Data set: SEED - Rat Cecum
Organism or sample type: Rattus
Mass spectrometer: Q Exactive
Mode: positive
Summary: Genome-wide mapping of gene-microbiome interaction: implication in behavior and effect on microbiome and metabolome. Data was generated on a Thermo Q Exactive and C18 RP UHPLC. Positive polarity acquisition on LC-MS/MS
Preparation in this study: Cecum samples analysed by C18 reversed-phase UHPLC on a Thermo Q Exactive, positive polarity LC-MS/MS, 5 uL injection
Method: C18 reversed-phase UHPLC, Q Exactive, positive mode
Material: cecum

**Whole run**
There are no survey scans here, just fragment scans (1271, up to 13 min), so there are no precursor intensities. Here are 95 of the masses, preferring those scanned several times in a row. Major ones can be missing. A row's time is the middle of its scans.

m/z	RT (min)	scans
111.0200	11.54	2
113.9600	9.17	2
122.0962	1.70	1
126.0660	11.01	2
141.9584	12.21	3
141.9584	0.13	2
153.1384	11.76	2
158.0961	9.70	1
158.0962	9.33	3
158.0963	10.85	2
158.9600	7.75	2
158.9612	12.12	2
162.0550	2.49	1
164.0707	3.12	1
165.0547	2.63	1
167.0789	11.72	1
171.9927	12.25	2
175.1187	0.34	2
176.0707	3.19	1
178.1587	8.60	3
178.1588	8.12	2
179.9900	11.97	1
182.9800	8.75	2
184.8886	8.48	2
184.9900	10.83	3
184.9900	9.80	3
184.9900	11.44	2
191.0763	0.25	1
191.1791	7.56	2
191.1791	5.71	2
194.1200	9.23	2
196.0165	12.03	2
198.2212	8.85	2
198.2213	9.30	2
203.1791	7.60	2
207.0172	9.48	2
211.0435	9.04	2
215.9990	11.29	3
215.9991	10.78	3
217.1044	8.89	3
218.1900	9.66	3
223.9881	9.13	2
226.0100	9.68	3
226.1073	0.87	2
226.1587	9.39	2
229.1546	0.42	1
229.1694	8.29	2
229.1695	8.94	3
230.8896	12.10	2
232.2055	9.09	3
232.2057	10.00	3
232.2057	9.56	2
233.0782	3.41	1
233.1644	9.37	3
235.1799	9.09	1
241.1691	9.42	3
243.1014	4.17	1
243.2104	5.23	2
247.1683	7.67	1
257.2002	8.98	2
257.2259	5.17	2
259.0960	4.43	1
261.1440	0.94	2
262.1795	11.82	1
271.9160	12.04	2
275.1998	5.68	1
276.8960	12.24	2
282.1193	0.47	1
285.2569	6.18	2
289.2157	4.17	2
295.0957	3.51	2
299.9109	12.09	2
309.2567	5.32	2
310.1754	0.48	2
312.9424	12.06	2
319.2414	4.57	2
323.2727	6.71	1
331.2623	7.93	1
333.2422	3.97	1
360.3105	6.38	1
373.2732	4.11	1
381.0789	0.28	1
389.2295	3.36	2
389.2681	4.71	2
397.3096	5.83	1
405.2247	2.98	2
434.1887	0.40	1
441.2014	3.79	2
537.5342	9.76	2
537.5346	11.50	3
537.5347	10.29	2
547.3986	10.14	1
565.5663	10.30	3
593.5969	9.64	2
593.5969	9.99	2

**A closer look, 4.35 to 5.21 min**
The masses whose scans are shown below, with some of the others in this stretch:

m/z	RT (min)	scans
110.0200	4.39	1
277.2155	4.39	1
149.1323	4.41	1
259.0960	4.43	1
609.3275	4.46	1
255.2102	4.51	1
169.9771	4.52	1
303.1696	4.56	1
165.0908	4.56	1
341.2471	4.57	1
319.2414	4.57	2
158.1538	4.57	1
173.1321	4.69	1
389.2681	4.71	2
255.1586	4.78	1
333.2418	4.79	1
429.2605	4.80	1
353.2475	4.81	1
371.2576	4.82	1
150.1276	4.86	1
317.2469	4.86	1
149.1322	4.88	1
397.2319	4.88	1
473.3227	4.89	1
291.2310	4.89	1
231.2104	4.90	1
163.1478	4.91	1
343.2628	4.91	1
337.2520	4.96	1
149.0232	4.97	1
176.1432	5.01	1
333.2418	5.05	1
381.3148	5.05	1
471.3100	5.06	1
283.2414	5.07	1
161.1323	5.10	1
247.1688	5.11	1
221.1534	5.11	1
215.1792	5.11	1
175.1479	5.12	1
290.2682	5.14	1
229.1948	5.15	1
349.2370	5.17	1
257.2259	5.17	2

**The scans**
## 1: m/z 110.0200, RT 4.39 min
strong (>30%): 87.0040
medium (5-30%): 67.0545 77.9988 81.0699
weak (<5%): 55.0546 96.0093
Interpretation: Likely inorganic or metal-containing ion. This scan alone may not settle the call. Estimated probability 0.90.

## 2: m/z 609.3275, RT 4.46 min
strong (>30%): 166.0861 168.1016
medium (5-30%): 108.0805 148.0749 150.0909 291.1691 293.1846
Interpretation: C33H45N4O7+; most likely C33H44N4O7 as [M+H]+. No structure assigned. Estimated probability 0.89. Class: Tetrapyrroles and derivatives.
Ranked candidates for C33H44N4O7 [M+H]+:
CCC1=C(C)C(Cc2[nH]c(Cc3[nH]c(CC4NC(=O)C(C)=C4CCO)c(C)c3CCC(=O)O)c(CCC(=O)O)c2C)NC1=O, p=0.10
something else, p=0.90
Peak formulas, by exact mass:
293.1846: C16H25N2O3+
291.1691: C16H23N2O3+
168.1016: C9H14NO2+
166.0861: C9H12NO2+
150.0909: C9H12NO+
148.0749: C9H10NO+
108.0805: C7H10N+

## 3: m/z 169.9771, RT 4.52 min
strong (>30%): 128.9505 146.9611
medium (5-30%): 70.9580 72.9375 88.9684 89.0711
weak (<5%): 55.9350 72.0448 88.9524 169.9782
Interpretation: Likely inorganic or metal-containing ion. Estimated probability 0.80.

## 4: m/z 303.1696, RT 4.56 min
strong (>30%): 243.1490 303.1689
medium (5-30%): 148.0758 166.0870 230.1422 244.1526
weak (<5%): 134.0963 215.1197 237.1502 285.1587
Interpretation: [M+H]+ of C17H22N2O3; a weak lead is CCC1=C(C)C(=O)NC1=Cc1[nH]c(C)c(CCC(=O)O)c1C or something close to it. Estimated probability 0.51. Class: Tetrapyrroles and derivatives.
Ranked candidates for C17H22N2O3 [M+H]+:
CCC1=C(C)C(=O)NC1=Cc1[nH]c(C)c(CCC(=O)O)c1C, p=0.29
CCC1=C(CC)C(=Cc2[nH]cc(CCC(=O)O)c2C)NC1=O, p=0.05
CCC1=C(C)C(=O)NC1=Cc1cc(C)c(CCCC(=O)O)[nH]1, p=0.04
something else, p=0.62
Peak formulas, by exact mass:
303.1689: C17H23N2O3+ (precursor)
285.1587: C17H21N2O2+ (loss of H2O)
243.1490: C15H19N2O+ (loss of C2H4O2)
166.0870: C9H12NO2+
148.0758: C9H10NO+
134.0963: C9H12N+

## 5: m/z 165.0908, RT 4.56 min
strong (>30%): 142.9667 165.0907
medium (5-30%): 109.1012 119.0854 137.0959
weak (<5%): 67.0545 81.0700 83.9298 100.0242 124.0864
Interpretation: The ion is C10H13O2+. Estimated probability 1.00. Class: Organooxygen compounds.
Peak formulas, by exact mass:
165.0907: C10H13O2+ (precursor)
137.0959: C9H13O+ (loss of CO)
119.0854: C9H11+ (loss of CH2O2)
109.1012: C8H13+ (loss of C2O2)
81.0700: C6H9+ (loss of C4H4O2)
67.0545: C5H7+ (loss of C5H6O2)

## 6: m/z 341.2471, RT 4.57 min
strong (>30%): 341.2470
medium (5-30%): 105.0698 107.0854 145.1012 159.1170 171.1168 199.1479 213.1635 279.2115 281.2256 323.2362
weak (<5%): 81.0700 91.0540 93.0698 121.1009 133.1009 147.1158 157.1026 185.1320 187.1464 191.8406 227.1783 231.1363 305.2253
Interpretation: C23H33O2+; most likely C23H36O4 as [M+H-2H2O]+. No structure assigned. Estimated probability 0.81. Class: Steroids and steroid derivatives.
Ranked candidates for C23H36O4 [M+H-2H2O]+:
CC(CC(=O)O)C1CCC2C3C=CC4CC(O)CCC4(C)C3CC(O)C12C, p=0.08
CC(CC(=O)O)C1C=CC2C3C(O)CC4CC(O)CCC4(C)C3CCC12C (in silico), p=0.03
something else, p=0.89
Peak formulas, by exact mass:
341.2470: C23H33O2+ (precursor)
323.2362: C23H31O+ (loss of H2O)
305.2253: C23H29+ (loss of 2 H2O)
281.2256: C21H29+ (loss of C2H4O2)
227.1783: C17H23+
213.1635: C16H21+
199.1479: C15H19+
185.1320: C14H17+
171.1168: C13H15+
159.1170: C12H15+
147.1158: C11H15+
145.1012: C11H13+
133.1009: C10H13+
121.1009: C9H13+
107.0854: C8H11+
105.0698: C8H9+
93.0698: C7H9+
91.0540: C7H7+
81.0700: C6H9+

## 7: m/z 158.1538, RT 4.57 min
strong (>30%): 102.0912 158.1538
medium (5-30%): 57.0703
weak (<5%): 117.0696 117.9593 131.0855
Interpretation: C9H20NO+; most likely C9H19NO as [M+H]+. No structure assigned. This scan alone may not settle the call. Estimated probability 0.93.
Peak formulas, by exact mass:
158.1538: C9H20NO+ (precursor)
102.0912: C5H12NO+ (loss of C4H8)
57.0703: C4H9+

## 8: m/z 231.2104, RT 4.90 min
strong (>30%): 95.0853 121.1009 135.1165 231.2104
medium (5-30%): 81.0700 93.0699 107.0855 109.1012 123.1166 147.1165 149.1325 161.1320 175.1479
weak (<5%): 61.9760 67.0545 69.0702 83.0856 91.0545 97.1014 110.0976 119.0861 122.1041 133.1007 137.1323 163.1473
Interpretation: The ion is C17H27+. Estimated probability 1.00.
Peak formulas, by exact mass:
231.2104: C17H27+ (precursor)
175.1479: C13H19+ (loss of C4H8)
163.1473: C12H19+ (loss of C5H8)
161.1320: C12H17+ (loss of C5H10)
149.1325: C11H17+ (loss of C6H10)
147.1165: C11H15+ (loss of C6H12)
137.1323: C10H17+ (loss of C7H10)
135.1165: C10H15+ (loss of C7H12)
133.1007: C10H13+ (loss of C7H14)
123.1166: C9H15+
121.1009: C9H13+
119.0861: C9H11+
109.1012: C8H13+
107.0855: C8H11+
97.1014: C7H13+
95.0853: C7H11+
93.0699: C7H9+
91.0545: C7H7+
83.0856: C6H11+
81.0700: C6H9+
69.0702: C5H9+
67.0545: C5H7+

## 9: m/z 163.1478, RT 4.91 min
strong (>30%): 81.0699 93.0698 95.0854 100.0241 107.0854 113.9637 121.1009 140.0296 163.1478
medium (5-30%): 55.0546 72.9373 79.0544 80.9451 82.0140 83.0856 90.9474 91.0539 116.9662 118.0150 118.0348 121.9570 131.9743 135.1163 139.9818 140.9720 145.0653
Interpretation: The ion is C12H19+. Estimated probability 0.99.
Peak formulas, by exact mass:
163.1478: C12H19+ (precursor)
135.1163: C10H15+ (loss of C2H4)
121.1009: C9H13+ (loss of C3H6)
107.0854: C8H11+ (loss of C4H8)
95.0854: C7H11+ (loss of C5H8)
93.0698: C7H9+ (loss of C5H10)
91.0539: C7H7+ (loss of C5H12)
83.0856: C6H11+ (loss of C6H8)
81.0699: C6H9+ (loss of C6H10)
79.0544: C6H7+ (loss of C6H12)
55.0546: C4H7+

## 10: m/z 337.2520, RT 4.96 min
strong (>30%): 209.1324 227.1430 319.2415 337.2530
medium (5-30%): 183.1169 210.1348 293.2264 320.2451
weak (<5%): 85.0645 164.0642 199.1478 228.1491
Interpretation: Best ion formula, uncertain: C24H33O+. Estimated probability 0.84.
Peak formulas, by exact mass:
337.2530: C24H33O+ (precursor)
319.2415: C24H31+ (loss of H2O)
293.2264: C22H29+ (loss of C2H4O)
227.1430: C16H19O+
209.1324: C16H17+
199.1478: C15H19+
183.1169: C14H15+
85.0645: C5H9O+

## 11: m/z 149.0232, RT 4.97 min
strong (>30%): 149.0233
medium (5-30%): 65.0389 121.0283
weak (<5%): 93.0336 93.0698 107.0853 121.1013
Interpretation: The ion is C8H5O3+. Estimated probability 1.00.
Peak formulas, by exact mass:
149.0233: C8H5O3+ (precursor)
121.0283: C7H5O2+ (loss of CO)
93.0336: C6H5O+ (loss of C2O2)
65.0389: C5H5+ (loss of C3O3)

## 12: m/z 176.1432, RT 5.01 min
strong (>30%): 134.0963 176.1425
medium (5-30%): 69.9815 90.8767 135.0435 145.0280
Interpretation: The ion is C12H18N+. Estimated probability 0.98.
Peak formulas, by exact mass:
176.1425: C12H18N+ (precursor)
134.0963: C9H12N+ (loss of C3H6)

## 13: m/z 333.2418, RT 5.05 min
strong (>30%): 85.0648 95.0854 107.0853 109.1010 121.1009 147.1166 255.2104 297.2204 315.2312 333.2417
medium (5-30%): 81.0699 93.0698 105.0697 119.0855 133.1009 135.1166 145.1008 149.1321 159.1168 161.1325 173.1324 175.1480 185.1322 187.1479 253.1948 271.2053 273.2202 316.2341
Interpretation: C21H33O3+; most likely C21H32O3 as [M+H]+. No structure assigned. Estimated probability 0.87.
Ranked candidates for C21H32O3 [M+H]+:
Alfaxalone, CC(=O)C1CCC2C3CCC4CC(O)CCC4(C)C3C(=O)CC12C, p=0.24
CC(=O)C1CCC2C3CCC4CCC(O)CC4(C)C3C(=O)CC12C, p=0.06
CC(=O)C1CCC2C3CCC4CCCC(O)C4(C)C3C(=O)CC12C, p=0.05
CC(=O)C1CCC2C3CCC4CC(O)C(=O)CC4(C)C3CCC12C, p=0.05
CC(=O)C1CCC2(C)C(CCC3C4CCC(=O)OC4(C)CCC32)C1 (in silico), p=0.03
something else, p=0.57
Peak formulas, by exact mass:
333.2417: C21H33O3+ (precursor)
315.2312: C21H31O2+ (loss of H2O)
297.2204: C21H29O+ (loss of 2 H2O)
273.2202: C19H29O+ (loss of C2H4O2)
271.2053: C19H27O+ (loss of C2H6O2)
255.2104: C19H27+ (loss of C2H6O3)
253.1948: C19H25+
187.1479: C14H19+
185.1322: C14H17+
175.1480: C13H19+
173.1324: C13H17+
161.1325: C12H17+
159.1168: C12H15+
149.1321: C11H17+
147.1166: C11H15+
145.1008: C11H13+
135.1166: C10H15+
133.1009: C10H13+
121.1009: C9H13+
119.0855: C9H11+
109.1010: C8H13+
107.0853: C8H11+
105.0697: C8H9+
95.0854: C7H11+
93.0698: C7H9+
85.0648: C5H9O+
81.0699: C6H9+

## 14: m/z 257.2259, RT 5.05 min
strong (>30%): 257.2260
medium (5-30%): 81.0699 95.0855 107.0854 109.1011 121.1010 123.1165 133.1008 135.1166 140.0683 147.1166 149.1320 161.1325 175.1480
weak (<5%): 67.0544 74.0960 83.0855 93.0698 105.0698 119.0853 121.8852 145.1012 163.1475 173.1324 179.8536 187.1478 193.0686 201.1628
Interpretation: The ion is C19H29+. Estimated probability 1.00. Class: Steroids and steroid derivatives.
Ranked candidates:
Androstane-3,17-diol, CC12CCC3C(CCC4CC(O)CCC43C)C1CCC2O as [M+H-2H2O]+, p=0.14
CC12CCCC1C1CC=C3CC(O)CCC3(C)C1CC2 as [M+H-H2O]+, p=0.09
CC12CCCC=C1CCC1C2CCC2(C)C(O)CCC12 as [M+H-H2O]+, p=0.09
something else, p=0.68
Peak formulas, by exact mass:
257.2260: C19H29+ (precursor)
201.1628: C15H21+ (loss of C4H8)
187.1478: C14H19+ (loss of C5H10)
175.1480: C13H19+ (loss of C6H10)
173.1324: C13H17+ (loss of C6H12)
163.1475: C12H19+ (loss of C7H10)
161.1325: C12H17+ (loss of C7H12)
149.1320: C11H17+
147.1166: C11H15+
145.1012: C11H13+
135.1166: C10H15+
133.1008: C10H13+
123.1165: C9H15+
121.1010: C9H13+
119.0853: C9H11+
109.1011: C8H13+
107.0854: C8H11+
105.0698: C8H9+
95.0855: C7H11+
93.0698: C7H9+
83.0855: C6H11+
81.0699: C6H9+
67.0544: C5H7+

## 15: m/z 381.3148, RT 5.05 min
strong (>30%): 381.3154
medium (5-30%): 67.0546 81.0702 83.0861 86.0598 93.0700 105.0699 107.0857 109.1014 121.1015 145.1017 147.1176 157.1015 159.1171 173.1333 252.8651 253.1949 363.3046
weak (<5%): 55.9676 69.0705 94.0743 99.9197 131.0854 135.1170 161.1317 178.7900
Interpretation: The ion is C27H41O+. Estimated probability 1.00. Class: Steroids and steroid derivatives.
Ranked candidates:
Secalciferol, C=C1CCC(O)CC1=CC=C1CCCC2(C)C1CCC2C(C)CCC(O)C(C)(C)O as [M+H-2H2O]+, p=0.26
C=C(C)CC=CC(C)C1CCC2C3=CC=C4CC(O)CCC4(C)C3CCC21C as [M+H]+, p=0.22
CC(C=CC1CC1C)C1CCC2C3=CC=C4CC(O)CCC4(C)C3CCC21C as [M+H]+, p=0.07
C=C1CCC(O)CC1=CC=C1CCCC2(C)C1CCC2C(C)CCCC(C)(O)CO as [M+H-2H2O]+, p=0.05
something else, p=0.40
Peak formulas, by exact mass:
381.3154: C27H41O+ (precursor)
363.3046: C27H39+ (loss of H2O)
253.1949: C19H25+
161.1317: C12H17+
159.1171: C12H15+
157.1015: C12H13+
147.1176: C11H15+
145.1017: C11H13+
135.1170: C10H15+
131.0854: C10H11+
121.1015: C9H13+
109.1014: C8H13+
107.0857: C8H11+
105.0699: C8H9+
93.0700: C7H9+
83.0861: C6H11+
81.0702: C6H9+
69.0705: C5H9+
67.0546: C5H7+

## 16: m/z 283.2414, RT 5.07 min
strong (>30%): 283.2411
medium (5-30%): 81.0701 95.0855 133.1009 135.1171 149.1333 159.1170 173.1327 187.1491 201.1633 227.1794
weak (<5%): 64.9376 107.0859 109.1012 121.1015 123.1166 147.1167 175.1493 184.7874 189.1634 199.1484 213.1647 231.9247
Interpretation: The ion is C21H31+. Estimated probability 0.95.
Ranked candidates for C21H34O2 [M+H-2H2O]+:
C=CC1CCC2C3C(O)CC4CC(O)CCC4(C)C3CCC12C, p=0.15
C=CC1CCC2C3CCC4CC(O)CCC4(C)C3CC(O)C12C, p=0.09
something else, p=0.76
Peak formulas, by exact mass:
283.2411: C21H31+ (precursor)
227.1794: C17H23+ (loss of C4H8)
201.1633: C15H21+ (loss of C6H10)
199.1484: C15H19+ (loss of C6H12)
189.1634: C14H21+ (loss of C7H10)
173.1327: C13H17+
159.1170: C12H15+
147.1167: C11H15+
135.1171: C10H15+
133.1009: C10H13+
123.1166: C9H15+
121.1015: C9H13+
109.1012: C8H13+
107.0859: C8H11+
95.0855: C7H11+
81.0701: C6H9+

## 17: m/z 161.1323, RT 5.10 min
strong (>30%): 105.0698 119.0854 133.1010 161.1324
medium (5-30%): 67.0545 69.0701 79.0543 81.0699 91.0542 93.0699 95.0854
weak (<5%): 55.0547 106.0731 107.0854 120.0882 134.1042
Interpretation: The ion is C12H17+. Estimated probability 0.99.
Peak formulas, by exact mass:
161.1324: C12H17+ (precursor)
133.1010: C10H13+ (loss of C2H4)
119.0854: C9H11+ (loss of C3H6)
107.0854: C8H11+ (loss of C4H6)
105.0698: C8H9+ (loss of C4H8)
95.0854: C7H11+ (loss of C5H6)
93.0699: C7H9+ (loss of C5H8)
91.0542: C7H7+ (loss of C5H10)
81.0699: C6H9+ (loss of C6H8)
79.0543: C6H7+ (loss of C6H10)
69.0701: C5H9+ (loss of C7H8)
67.0545: C5H7+ (loss of C7H10)
55.0547: C4H7+

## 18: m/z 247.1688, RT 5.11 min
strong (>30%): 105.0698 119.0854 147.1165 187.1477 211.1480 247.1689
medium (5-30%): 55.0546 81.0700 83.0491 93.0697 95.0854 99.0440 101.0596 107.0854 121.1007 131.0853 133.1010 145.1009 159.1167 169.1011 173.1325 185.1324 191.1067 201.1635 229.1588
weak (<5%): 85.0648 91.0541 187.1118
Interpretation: The ion is C16H23O2+. Estimated probability 1.00.
Peak formulas, by exact mass:
247.1689: C16H23O2+ (precursor)
229.1588: C16H21O+ (loss of H2O)
211.1480: C16H19+ (loss of 2 H2O)
201.1635: C15H21+ (loss of CH2O2)
191.1067: C12H15O2+ (loss of C4H8)
187.1477: C14H19+ (loss of C2H4O2)
187.1118: C13H15O+ (loss of C3H8O)
185.1324: C14H17+ (loss of C2H6O2)
173.1325: C13H17+ (loss of C3H6O2)
169.1011: C13H13+
159.1167: C12H15+ (loss of C4H8O2)
147.1165: C11H15+
145.1009: C11H13+
133.1010: C10H13+
131.0853: C10H11+
121.1007: C9H13+
119.0854: C9H11+
107.0854: C8H11+
105.0698: C8H9+
101.0596: C5H9O2+
99.0440: C5H7O2+
95.0854: C7H11+
93.0697: C7H9+
91.0541: C7H7+
85.0648: C5H9O+
83.0491: C5H7O+
81.0700: C6H9+
55.0546: C4H7+

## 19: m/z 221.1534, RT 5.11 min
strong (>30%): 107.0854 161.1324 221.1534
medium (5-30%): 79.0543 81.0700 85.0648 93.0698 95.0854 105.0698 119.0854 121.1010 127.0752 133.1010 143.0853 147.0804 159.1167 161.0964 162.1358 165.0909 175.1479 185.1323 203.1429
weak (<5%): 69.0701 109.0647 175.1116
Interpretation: The ion is C14H21O2+. Estimated probability 1.00.
Peak formulas, by exact mass:
221.1534: C14H21O2+ (precursor)
203.1429: C14H19O+ (loss of H2O)
185.1323: C14H17+ (loss of 2 H2O)
175.1479: C13H19+ (loss of CH2O2)
175.1116: C12H15O+ (loss of C2H6O)
165.0909: C10H13O2+ (loss of C4H8)
161.1324: C12H17+ (loss of C2H4O2)
161.0964: C11H13O+ (loss of C3H8O)
159.1167: C12H15+ (loss of C2H6O2)
147.0804: C10H11O+ (loss of C4H10O)
143.0853: C11H11+
133.1010: C10H13+ (loss of C4H8O2)
127.0752: C7H11O2+ (loss of C7H10)
121.1010: C9H13+
119.0854: C9H11+
109.0647: C7H9O+
107.0854: C8H11+
105.0698: C8H9+
95.0854: C7H11+
93.0698: C7H9+
85.0648: C5H9O+
81.0700: C6H9+
79.0543: C6H7+
69.0701: C5H9+

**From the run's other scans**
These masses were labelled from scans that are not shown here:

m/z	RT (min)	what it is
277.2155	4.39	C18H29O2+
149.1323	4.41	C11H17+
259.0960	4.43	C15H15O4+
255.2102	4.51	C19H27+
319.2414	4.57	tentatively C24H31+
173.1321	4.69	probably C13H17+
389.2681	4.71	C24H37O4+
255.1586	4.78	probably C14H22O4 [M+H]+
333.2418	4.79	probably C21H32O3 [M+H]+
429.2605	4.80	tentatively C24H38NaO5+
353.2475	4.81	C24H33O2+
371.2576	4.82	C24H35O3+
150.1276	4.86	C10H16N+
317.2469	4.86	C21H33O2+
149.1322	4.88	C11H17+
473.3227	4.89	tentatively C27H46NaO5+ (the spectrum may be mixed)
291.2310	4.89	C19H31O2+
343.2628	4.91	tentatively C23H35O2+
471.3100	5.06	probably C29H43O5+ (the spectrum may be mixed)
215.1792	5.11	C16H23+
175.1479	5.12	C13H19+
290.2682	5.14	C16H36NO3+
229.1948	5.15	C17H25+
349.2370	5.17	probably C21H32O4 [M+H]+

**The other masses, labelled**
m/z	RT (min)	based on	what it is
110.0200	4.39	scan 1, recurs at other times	probably an inorganic or metal-containing ion (perhaps background, or a peak's tail)
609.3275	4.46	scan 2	probably C33H44N4O7 [M+H]+
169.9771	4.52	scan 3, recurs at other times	probably an inorganic or metal-containing ion (perhaps background, or a peak's tail)
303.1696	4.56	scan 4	tentatively CCC1=C(C)C(=O)NC1=Cc1[nH]c(C)c(CCC(=O)O)c1C or an isomer, C17H22N2O3 [M+H]+
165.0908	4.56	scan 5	C10H13O2+
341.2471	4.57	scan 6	probably C23H36O4 [M+H-2H2O]+
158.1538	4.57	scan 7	probably C9H19NO [M+H]+
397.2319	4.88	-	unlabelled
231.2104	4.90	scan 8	C17H27+
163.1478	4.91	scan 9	C12H19+
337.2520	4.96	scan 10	tentatively C24H33O+
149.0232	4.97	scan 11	C8H5O3+
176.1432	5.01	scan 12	C12H18N+
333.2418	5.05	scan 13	probably C21H32O3 [M+H]+
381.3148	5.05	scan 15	C27H41O+
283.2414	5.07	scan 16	C21H31+
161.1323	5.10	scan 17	C12H17+
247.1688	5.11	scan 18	C16H23O2+
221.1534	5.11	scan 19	C14H21O2+
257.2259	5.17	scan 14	C19H29+